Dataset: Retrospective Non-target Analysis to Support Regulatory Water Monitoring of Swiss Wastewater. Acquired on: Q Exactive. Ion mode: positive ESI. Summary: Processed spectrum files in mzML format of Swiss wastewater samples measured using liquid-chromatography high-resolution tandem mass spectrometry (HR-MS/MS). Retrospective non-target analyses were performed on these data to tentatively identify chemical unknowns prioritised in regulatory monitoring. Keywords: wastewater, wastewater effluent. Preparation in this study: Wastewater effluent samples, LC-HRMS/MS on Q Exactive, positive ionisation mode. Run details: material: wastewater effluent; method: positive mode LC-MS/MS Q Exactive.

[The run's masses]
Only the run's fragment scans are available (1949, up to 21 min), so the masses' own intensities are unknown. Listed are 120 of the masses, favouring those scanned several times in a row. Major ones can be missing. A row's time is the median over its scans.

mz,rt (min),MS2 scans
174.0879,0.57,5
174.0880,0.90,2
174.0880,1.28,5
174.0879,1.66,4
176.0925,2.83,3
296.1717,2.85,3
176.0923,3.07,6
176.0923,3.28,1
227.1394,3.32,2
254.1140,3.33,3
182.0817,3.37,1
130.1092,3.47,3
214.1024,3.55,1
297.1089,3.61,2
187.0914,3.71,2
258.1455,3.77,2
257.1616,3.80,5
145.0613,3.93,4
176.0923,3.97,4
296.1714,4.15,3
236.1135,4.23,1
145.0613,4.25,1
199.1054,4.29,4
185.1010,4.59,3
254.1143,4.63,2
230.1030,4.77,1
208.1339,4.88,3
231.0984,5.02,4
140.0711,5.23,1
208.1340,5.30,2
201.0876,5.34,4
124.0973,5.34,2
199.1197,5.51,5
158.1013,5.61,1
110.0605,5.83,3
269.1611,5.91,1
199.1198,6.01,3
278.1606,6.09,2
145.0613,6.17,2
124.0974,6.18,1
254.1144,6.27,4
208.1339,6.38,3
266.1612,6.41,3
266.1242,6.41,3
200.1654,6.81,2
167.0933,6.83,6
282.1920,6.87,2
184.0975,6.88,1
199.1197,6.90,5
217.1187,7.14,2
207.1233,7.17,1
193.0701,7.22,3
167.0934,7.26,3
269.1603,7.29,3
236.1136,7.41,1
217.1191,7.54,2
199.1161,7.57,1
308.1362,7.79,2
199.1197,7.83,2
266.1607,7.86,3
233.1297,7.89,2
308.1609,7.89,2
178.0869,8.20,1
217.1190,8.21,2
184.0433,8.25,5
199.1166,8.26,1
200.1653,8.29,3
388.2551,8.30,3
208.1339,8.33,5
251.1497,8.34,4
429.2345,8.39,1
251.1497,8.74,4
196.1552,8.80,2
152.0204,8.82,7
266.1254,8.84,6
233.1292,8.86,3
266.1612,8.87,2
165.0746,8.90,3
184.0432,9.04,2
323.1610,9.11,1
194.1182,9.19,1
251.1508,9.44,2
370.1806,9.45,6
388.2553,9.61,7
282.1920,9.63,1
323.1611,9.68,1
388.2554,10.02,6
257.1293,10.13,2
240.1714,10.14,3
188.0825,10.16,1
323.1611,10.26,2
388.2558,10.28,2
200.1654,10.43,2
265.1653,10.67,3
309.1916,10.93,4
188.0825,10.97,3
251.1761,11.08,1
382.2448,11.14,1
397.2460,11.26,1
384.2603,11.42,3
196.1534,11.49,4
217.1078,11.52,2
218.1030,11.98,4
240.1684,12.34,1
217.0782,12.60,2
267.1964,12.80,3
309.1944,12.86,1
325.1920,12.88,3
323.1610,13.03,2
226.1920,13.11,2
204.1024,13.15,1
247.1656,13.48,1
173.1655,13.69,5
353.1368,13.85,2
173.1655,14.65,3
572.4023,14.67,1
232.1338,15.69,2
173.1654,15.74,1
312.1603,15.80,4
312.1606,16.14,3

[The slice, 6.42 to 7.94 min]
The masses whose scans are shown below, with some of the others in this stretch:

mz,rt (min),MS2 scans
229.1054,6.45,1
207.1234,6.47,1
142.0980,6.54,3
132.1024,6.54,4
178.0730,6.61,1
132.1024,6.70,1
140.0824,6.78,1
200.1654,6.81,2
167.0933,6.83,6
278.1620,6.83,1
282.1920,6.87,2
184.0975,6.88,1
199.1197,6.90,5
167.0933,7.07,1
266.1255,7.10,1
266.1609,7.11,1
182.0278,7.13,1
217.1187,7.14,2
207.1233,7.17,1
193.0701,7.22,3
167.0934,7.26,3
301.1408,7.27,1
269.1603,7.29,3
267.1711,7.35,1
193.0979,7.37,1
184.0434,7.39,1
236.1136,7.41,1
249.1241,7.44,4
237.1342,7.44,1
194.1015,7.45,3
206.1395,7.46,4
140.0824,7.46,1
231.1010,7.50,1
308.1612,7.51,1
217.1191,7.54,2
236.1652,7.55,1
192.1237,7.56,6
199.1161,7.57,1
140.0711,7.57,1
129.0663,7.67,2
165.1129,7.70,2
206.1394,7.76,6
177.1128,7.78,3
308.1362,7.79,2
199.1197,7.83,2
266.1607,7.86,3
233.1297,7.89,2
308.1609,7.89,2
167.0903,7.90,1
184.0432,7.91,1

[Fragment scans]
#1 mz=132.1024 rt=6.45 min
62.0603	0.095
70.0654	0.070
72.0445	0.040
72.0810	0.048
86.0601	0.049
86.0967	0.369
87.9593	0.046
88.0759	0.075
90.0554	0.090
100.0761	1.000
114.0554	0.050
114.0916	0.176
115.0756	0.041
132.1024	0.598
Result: Ion C6H14NO2+, likely [M+H]+ of C6H13NO2; structure open. Estimated probability 0.99.
Peaks: 132.1024: C6H14NO2+ (precursor); 115.0756: C6H11O2+ loss of NH3; 114.0916: C6H12NO+ loss of H2O; 100.0761: C5H10NO+ loss of CH4O; 90.0554: C3H8NO2+ loss of C3H6; 88.0759: C4H10NO+ loss of C2H4O; 86.0967: C5H12N+ loss of CH2O2; 86.0601: C4H8NO+ loss of C2H6O; 72.0810: C4H10N+ loss of C2H4O2; 72.0445: C3H6NO+ loss of C3H8O; 70.0654: C4H8N+ loss of C2H6O2; 62.0603: C2H8NO+ loss of C4H6O
Structure candidates for C6H13NO2 [M+H]+, most likely first: Leucine, CC(C)CC(N)C(=O)O: 13%; NAE 4:0, CCCC(=O)NCCO: 5%; N-(2-hydroxyethyl)-2-methylpropanamide, CC(C)C(=O)NCCO: 3%; none of these: 79%

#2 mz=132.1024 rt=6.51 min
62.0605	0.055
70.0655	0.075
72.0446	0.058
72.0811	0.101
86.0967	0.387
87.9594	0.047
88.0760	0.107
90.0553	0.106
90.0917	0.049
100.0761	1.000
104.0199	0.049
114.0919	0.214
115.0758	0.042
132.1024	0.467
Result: Ion C6H14NO2+, likely [M+H]+ of C6H13NO2; structure open. Estimated probability 0.99.
Peaks: 132.1024: C6H14NO2+ (precursor); 115.0758: C6H11O2+ loss of NH3; 114.0919: C6H12NO+ loss of H2O; 100.0761: C5H10NO+ loss of CH4O; 90.0917: C4H12NO+ loss of C2H2O; 90.0553: C3H8NO2+ loss of C3H6; 88.0760: C4H10NO+ loss of C2H4O; 86.0967: C5H12N+ loss of CH2O2; 72.0811: C4H10N+ loss of C2H4O2; 72.0446: C3H6NO+ loss of C3H8O; 70.0655: C4H8N+ loss of C2H6O2; 62.0605: C2H8NO+ loss of C4H6O
Structure candidates for C6H13NO2 [M+H]+, most likely first: Leucine, CC(C)CC(N)C(=O)O: 13%; NAE 4:0, CCCC(=O)NCCO: 5%; N-(2-hydroxyethyl)-2-methylpropanamide, CC(C)C(=O)NCCO: 3%; none of these: 79%

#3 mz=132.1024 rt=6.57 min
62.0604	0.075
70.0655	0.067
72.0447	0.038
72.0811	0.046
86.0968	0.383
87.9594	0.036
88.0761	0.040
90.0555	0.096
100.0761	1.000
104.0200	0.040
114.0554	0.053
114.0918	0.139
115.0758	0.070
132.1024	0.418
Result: Ion C6H14NO2+, likely [M+H]+ of C6H13NO2; structure open. Estimated probability 0.99.
Peaks: 132.1024: C6H14NO2+ (precursor); 115.0758: C6H11O2+ loss of NH3; 114.0918: C6H12NO+ loss of H2O; 100.0761: C5H10NO+ loss of CH4O; 90.0555: C3H8NO2+ loss of C3H6; 86.0968: C5H12N+ loss of CH2O2; 72.0811: C4H10N+ loss of C2H4O2; 70.0655: C4H8N+ loss of C2H6O2; 62.0604: C2H8NO+ loss of C4H6O
Structure candidates for C6H13NO2 [M+H]+, most likely first: Leucine, CC(C)CC(N)C(=O)O: 13%; NAE 4:0, CCCC(=O)NCCO: 5%; N-(2-hydroxyethyl)-2-methylpropanamide, CC(C)C(=O)NCCO: 3%; none of these: 79%

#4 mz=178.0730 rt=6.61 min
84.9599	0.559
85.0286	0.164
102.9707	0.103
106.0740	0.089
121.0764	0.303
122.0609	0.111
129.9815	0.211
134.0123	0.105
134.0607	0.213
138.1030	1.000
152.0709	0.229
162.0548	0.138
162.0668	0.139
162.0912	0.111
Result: By mass alone: 122.0609 C7H8NO+, 121.0764 C7H9N2+, 85.0286 C4H5O2+. No confident formula. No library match.

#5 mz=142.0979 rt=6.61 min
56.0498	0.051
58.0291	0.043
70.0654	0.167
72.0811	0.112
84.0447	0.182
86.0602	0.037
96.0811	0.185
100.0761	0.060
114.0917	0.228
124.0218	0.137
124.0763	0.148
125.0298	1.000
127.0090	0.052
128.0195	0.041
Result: The ion is C6H12N3O+.

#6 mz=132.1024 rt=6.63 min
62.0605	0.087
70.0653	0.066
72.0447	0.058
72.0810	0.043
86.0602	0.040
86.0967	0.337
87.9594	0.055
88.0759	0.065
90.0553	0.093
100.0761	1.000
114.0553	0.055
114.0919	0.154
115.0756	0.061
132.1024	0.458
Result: Ion C6H14NO2+, likely [M+H]+ of C6H13NO2; structure open. Estimated probability 0.99.
Peaks: 132.1024: C6H14NO2+ (precursor); 115.0756: C6H11O2+ loss of NH3; 114.0919: C6H12NO+ loss of H2O; 100.0761: C5H10NO+ loss of CH4O; 90.0553: C3H8NO2+ loss of C3H6; 88.0759: C4H10NO+ loss of C2H4O; 86.0967: C5H12N+ loss of CH2O2; 86.0602: C4H8NO+ loss of C2H6O; 72.0810: C4H10N+ loss of C2H4O2; 72.0447: C3H6NO+ loss of C3H8O; 70.0653: C4H8N+ loss of C2H6O2; 62.0605: C2H8NO+ loss of C4H6O
Structure candidates for C6H13NO2 [M+H]+, most likely first: Leucine, CC(C)CC(N)C(=O)O: 13%; NAE 4:0, CCCC(=O)NCCO: 5%; N-(2-hydroxyethyl)-2-methylpropanamide, CC(C)C(=O)NCCO: 3%; none of these: 79%

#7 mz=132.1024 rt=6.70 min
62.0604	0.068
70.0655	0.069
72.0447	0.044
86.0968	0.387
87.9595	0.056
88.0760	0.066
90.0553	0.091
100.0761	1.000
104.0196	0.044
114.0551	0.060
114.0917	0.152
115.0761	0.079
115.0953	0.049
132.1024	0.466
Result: Ion C6H14NO2+, likely [M+H]+ of C6H13NO2; structure open. Estimated probability 0.99.
Peaks: 132.1024: C6H14NO2+ (precursor); 115.0761: C6H11O2+ loss of NH3; 114.0917: C6H12NO+ loss of H2O; 100.0761: C5H10NO+ loss of CH4O; 90.0553: C3H8NO2+ loss of C3H6; 88.0760: C4H10NO+ loss of C2H4O; 86.0968: C5H12N+ loss of CH2O2; 72.0447: C3H6NO+ loss of C3H8O; 70.0655: C4H8N+ loss of C2H6O2; 62.0604: C2H8NO+ loss of C4H6O
Structure candidates for C6H13NO2 [M+H]+, most likely first: Leucine, CC(C)CC(N)C(=O)O: 13%; NAE 4:0, CCCC(=O)NCCO: 5%; N-(2-hydroxyethyl)-2-methylpropanamide, CC(C)C(=O)NCCO: 3%; none of these: 79%

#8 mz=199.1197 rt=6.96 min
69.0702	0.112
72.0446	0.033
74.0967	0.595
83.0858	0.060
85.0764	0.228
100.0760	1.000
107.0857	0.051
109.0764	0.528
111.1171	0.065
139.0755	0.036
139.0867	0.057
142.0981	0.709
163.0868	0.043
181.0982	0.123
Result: Ion C8H15N4O2+, likely [M+H]+ of C8H14N4O2; structure open. Estimated probability 0.91.
Peaks: 142.0981: C6H12N3O+ loss of C2H3NO; 139.0867: C7H11N2O+ loss of CH4N2O; 109.0764: C6H9N2+ loss of C2H6N2O2; 100.0760: C5H10NO+ loss of C3H5N3O; 85.0764: C4H9N2+; 83.0858: C6H11+; 74.0967: C4H12N+; 69.0702: C5H9+

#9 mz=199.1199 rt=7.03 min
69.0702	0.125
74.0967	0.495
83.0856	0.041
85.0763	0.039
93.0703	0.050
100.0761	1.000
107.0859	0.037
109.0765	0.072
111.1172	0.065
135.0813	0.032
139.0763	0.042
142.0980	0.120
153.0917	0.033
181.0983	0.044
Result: Ion C8H15N4O2+, likely [M+H]+ of C8H14N4O2; structure open. Estimated probability 0.93.
Peaks: 142.0980: C6H12N3O+ loss of C2H3NO; 109.0765: C6H9N2+ loss of C2H6N2O2; 100.0761: C5H10NO+ loss of C3H5N3O; 83.0856: C6H11+; 74.0967: C4H12N+; 69.0702: C5H9+

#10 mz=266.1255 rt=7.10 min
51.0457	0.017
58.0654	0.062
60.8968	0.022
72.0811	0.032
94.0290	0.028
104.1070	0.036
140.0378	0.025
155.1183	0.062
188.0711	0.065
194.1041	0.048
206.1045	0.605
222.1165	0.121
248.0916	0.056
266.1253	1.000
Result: Best formula C11H15N5O3 as [M+H]+; not identified further.
Peaks: 266.1253: C11H16N5O3+ (precursor); 206.1045: C9H12N5O+ loss of C2H4O2; 194.1041: C8H12N5O+ loss of C3H4O2; 155.1183: C8H15N2O+; 94.0290: C5H4NO+; 72.0811: C4H10N+; 58.0654: C3H8N+

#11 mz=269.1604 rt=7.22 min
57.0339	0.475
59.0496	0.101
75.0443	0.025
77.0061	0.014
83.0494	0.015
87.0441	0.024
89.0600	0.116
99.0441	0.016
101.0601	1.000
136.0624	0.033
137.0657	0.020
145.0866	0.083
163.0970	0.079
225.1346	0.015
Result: Ion C11H25O7+, likely [M+H]+ of C11H24O7; structure open. Estimated probability 1.00.
Peaks: 163.0970: C7H15O4+; 145.0866: C7H13O3+; 101.0601: C5H9O2+; 89.0600: C4H9O2+; 59.0496: C3H7O+; 57.0339: C3H5O+
Structure candidates for C11H24O7 [M+H]+, most likely first: 1,3-bis[2-(2-hydroxyethoxy)ethoxy]propan-2-ol, OCCOCCOCC(O)COCCOCCO: 21%; 2-[2-[2,3-bis(2-hydroxyethoxy)propoxy]ethoxy]ethanol, OCCOCCOCC(COCCO)OCCO: 9%; 2-[2-[1,3-bis(2-hydroxyethoxy)propan-2-yloxy]ethoxy]ethanol, OCCOCCOC(COCCO)COCCO: 7%; OCCOCCOCC(CO)OCCOCCO (in silico): 3%; none of these: 60%

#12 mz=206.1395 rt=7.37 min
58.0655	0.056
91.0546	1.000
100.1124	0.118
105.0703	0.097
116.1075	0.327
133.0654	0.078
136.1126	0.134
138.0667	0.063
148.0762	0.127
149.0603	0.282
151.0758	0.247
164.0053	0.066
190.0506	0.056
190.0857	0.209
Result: Best ion formula, uncertain: C9H20NO4+. Estimated probability 0.66.
Peaks: 116.1075: C6H14NO+ loss of C3H6O3; 105.0703: C8H9+; 100.1124: C6H14N+; 91.0546: C7H7+; 58.0655: C3H8N+

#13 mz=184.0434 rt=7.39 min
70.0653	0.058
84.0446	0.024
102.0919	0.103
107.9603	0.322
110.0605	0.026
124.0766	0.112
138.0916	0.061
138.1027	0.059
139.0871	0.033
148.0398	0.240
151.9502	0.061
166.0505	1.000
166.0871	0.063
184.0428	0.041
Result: By mass alone: 70.0653 C4H8N+. No confident formula. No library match.

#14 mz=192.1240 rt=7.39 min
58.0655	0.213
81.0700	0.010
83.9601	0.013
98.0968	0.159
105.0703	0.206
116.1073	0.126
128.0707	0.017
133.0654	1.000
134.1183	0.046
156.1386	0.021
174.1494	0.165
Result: Best ion formula, uncertain: C8H18NO4+. The call may need more than this one scan.

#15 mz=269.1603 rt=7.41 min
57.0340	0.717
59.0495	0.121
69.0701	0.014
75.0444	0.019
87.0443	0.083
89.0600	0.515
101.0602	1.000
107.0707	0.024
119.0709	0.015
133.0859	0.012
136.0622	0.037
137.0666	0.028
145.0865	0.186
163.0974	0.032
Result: Ion C11H25O7+, likely [M+H]+ of C11H24O7; structure open. Estimated probability 1.00.
Peaks: 145.0865: C7H13O3+; 101.0602: C5H9O2+; 89.0600: C4H9O2+; 87.0443: C4H7O2+; 59.0495: C3H7O+; 57.0340: C3H5O+
Structure candidates for C11H24O7 [M+H]+, most likely first: 1,3-bis[2-(2-hydroxyethoxy)ethoxy]propan-2-ol, OCCOCCOCC(O)COCCOCCO: 21%; 2-[2-[2,3-bis(2-hydroxyethoxy)propoxy]ethoxy]ethanol, OCCOCCOCC(COCCO)OCCO: 9%; 2-[2-[1,3-bis(2-hydroxyethoxy)propan-2-yloxy]ethoxy]ethanol, OCCOCCOC(COCCO)COCCO: 7%; OCCOCCOCC(CO)OCCOCCO (in silico): 3%; none of these: 60%

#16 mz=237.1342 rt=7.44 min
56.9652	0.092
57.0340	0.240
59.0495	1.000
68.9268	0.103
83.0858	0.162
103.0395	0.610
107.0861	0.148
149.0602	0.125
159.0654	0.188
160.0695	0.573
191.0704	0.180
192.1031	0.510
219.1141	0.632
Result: By mass alone: 103.0395 C4H7O3+, 83.0858 C6H11+, 59.0495 C3H7O+, 57.0340 C3H5O+. No confident formula. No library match.

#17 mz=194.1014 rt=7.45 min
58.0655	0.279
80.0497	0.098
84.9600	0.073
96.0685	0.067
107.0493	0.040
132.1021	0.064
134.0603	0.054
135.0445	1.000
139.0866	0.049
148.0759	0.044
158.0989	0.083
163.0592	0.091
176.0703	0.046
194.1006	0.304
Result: By mass alone: 132.1021 C6H14NO2+, 80.0497 C5H6N+, 58.0655 C3H8N+. No confident formula. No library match.

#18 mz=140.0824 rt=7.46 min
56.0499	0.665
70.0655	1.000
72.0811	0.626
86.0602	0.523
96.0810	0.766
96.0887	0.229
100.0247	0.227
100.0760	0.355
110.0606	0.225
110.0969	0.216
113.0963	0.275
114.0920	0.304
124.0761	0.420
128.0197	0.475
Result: The ion is C6H10N3O+.

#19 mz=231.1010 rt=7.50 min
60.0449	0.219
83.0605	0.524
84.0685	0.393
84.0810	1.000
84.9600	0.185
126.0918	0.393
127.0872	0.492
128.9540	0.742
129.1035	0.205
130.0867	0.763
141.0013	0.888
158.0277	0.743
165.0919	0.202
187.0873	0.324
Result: By mass alone: 165.0919 C10H13O2+, 127.0872 C6H11N2O+, 126.0918 C7H12NO+, 84.0810 C5H10N+, 83.0605 C4H7N2+, 60.0449 C2H6NO+. No confident formula. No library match.

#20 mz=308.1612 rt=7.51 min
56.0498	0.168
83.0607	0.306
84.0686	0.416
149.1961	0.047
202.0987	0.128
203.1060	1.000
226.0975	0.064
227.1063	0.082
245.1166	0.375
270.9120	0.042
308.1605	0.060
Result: Formula C15H21N3O4 ([M+H]+), rings plus double bonds: 7. No structure assigned.
Peaks: 308.1605: C15H22N3O4+ (precursor); 245.1166: C13H15N3O2+•; 226.0975: C13H12N3O+; 203.1060: C11H13N3O+•; 202.0987: C11H12N3O+; 83.0607: C4H7N2+; 56.0498: C3H6N+

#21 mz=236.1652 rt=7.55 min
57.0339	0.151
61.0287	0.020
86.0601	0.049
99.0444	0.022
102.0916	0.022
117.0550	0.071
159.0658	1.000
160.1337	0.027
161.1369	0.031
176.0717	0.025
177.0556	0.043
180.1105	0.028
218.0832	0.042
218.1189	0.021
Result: By mass alone: 57.0339 C3H5O+. No confident formula. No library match.

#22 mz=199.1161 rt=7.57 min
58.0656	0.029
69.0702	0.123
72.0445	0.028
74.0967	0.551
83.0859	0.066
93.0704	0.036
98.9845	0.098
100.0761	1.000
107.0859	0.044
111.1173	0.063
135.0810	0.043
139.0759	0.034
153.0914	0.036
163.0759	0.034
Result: Best ion formula, uncertain: C10H16NO3+. What was isolated is the M+1 isotope of that ion. Estimated probability 0.86.

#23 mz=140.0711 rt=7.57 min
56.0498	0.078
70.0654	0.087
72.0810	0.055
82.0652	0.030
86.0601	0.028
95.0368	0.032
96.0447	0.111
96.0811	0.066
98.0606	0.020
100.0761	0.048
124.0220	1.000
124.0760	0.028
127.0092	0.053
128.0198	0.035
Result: Ion C7H10NO2+, likely [M+H]+ of C7H9NO2; structure open. Some main peaks are unassigned, so the spectrum may be mixed.

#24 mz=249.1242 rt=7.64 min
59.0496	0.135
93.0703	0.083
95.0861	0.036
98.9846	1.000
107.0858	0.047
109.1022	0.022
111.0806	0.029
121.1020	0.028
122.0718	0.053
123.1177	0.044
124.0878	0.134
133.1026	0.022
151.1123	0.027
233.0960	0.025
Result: By mass alone: 124.0878 C6H10N3+, 93.0703 C7H9+, 59.0496 C3H7O+. No confident formula. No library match.

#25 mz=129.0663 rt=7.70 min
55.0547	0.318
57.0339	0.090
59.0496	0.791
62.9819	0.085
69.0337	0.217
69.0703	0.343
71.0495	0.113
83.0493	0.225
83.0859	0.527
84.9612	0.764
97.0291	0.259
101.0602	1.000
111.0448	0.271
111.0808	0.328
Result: The ion is C5H9N2O2+.

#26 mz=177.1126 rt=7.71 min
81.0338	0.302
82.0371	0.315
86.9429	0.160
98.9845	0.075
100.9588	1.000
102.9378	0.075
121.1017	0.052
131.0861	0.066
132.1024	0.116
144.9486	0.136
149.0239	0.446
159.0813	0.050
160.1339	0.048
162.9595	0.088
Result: The ion is C8H17O4+. This scan alone may not settle the call.

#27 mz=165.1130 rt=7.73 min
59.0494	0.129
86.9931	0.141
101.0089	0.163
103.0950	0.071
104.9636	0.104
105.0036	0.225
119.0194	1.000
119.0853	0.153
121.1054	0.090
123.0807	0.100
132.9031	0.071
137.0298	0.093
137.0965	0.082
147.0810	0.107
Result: Best ion formula, uncertain: C7H17O4+. The call may need more than this one scan. Some main peaks are unassigned, so the spectrum may be mixed.

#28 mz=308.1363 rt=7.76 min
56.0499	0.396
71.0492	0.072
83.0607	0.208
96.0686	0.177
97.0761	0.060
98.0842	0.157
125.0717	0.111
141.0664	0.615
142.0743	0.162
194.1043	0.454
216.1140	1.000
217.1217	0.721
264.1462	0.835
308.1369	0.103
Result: Formula only (level 4): C13H17N5O4, [M+H]+.
Peaks: 308.1369: C13H18N5O4+ (precursor); 264.1462: C12H18N5O2+ loss of CO2; 217.1217: C12H15N3O+•; 216.1140: C12H14N3O+ loss of CH4N2O3; 194.1043: C8H12N5O+; 141.0664: C6H9N2O2+; 125.0717: C6H9N2O+; 97.0761: C5H9N2+; 83.0607: C4H7N2+; 71.0492: C4H7O+; 56.0499: C3H6N+

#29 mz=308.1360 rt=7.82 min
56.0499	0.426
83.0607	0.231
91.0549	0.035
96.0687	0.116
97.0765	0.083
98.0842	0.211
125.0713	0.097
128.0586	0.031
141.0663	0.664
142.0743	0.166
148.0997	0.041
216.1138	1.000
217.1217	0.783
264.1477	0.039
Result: Ranked ion formulas (unconfirmed): C13H18N5O4+, score 0.89. The first would be C13H17N5O4 as [M+H]+. Under C13H18N5O4+: assigned product ions: 216.1138 C12H14N3O+, 141.0663 C6H9N2O2+, 125.0713 C6H9N2O+, 97.0765 C5H9N2+, 83.0607 C4H7N2+, 56.0499 C3H6N+. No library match.

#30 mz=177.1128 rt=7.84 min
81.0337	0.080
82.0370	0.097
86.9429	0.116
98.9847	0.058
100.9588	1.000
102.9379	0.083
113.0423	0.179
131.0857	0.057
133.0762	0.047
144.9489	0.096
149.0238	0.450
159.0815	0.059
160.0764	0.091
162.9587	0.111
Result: The ion is C8H17O4+. This scan alone may not settle the call.

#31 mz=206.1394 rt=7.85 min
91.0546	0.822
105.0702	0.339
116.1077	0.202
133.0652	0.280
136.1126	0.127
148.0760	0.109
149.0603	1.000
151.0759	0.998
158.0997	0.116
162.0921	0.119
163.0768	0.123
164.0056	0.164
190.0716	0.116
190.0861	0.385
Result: By mass alone: 116.1077 C6H14NO+. No confident formula. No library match.

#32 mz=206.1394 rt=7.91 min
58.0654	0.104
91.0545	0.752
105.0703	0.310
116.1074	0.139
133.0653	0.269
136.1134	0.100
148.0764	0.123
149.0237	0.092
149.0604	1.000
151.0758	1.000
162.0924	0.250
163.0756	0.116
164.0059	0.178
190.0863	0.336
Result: By mass alone: 116.1074 C6H14NO+, 58.0654 C3H8N+. No confident formula. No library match.

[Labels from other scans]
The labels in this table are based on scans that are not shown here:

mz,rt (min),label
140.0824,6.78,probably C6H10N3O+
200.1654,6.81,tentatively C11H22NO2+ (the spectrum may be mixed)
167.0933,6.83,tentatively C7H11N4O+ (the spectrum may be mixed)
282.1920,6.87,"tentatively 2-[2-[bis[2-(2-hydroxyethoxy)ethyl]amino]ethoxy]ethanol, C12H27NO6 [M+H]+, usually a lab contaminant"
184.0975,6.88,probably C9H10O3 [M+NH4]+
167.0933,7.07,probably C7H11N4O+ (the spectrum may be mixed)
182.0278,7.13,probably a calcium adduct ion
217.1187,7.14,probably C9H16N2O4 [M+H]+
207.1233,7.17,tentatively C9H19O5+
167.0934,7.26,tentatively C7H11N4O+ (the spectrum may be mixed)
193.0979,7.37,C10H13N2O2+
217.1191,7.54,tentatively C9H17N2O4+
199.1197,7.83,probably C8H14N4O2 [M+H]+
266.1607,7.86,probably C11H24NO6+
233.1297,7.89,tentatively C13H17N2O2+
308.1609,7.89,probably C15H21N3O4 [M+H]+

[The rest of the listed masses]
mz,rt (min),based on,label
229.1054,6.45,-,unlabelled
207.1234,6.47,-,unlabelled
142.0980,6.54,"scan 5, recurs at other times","probably C6H12N3O+ (perhaps background, or a peak's tail)"
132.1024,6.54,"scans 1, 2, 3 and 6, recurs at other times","probably C6H13NO2 [M+H]+ (perhaps background, or a peak's tail)"
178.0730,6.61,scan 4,unlabelled
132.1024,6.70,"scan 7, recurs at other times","probably C6H13NO2 [M+H]+ (perhaps background, or a peak's tail)"
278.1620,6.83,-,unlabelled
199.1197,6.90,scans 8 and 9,probably C8H14N4O2 [M+H]+
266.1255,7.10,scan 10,probably C11H15N5O3 [M+H]+
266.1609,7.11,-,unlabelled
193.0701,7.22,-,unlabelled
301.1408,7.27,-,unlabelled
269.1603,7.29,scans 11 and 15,probably C11H24O7 [M+H]+
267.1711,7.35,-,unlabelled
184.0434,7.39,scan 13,unlabelled
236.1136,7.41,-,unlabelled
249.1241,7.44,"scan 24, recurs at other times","unlabelled (perhaps background, or a peak's tail)"
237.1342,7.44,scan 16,unlabelled
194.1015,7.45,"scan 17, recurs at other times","unlabelled (perhaps background, or a peak's tail)"
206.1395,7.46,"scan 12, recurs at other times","tentatively C9H20NO4+ (perhaps background, or a peak's tail)"
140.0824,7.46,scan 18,probably C6H10N3O+
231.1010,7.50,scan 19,unlabelled
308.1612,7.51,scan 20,probably C15H21N3O4 [M+H]+
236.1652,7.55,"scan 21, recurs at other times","unlabelled (perhaps background, or a peak's tail)"
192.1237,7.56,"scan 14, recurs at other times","tentatively C8H18NO4+ (perhaps background, or a peak's tail)"
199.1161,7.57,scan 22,perhaps an isotope peak of C10H16NO3+
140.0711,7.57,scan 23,probably C7H9NO2 [M+H]+ (the spectrum may be mixed)
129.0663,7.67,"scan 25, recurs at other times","probably C5H9N2O2+ (perhaps background, or a peak's tail)"
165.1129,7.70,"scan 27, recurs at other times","tentatively C7H17O4+ (the spectrum may be mixed) (perhaps background, or a peak's tail)"
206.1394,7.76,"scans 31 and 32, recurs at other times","unlabelled (perhaps background, or a peak's tail)"
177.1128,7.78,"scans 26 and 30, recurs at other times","probably C8H17O4+ (perhaps background, or a peak's tail)"
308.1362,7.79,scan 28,probably C13H17N5O4 [M+H]+
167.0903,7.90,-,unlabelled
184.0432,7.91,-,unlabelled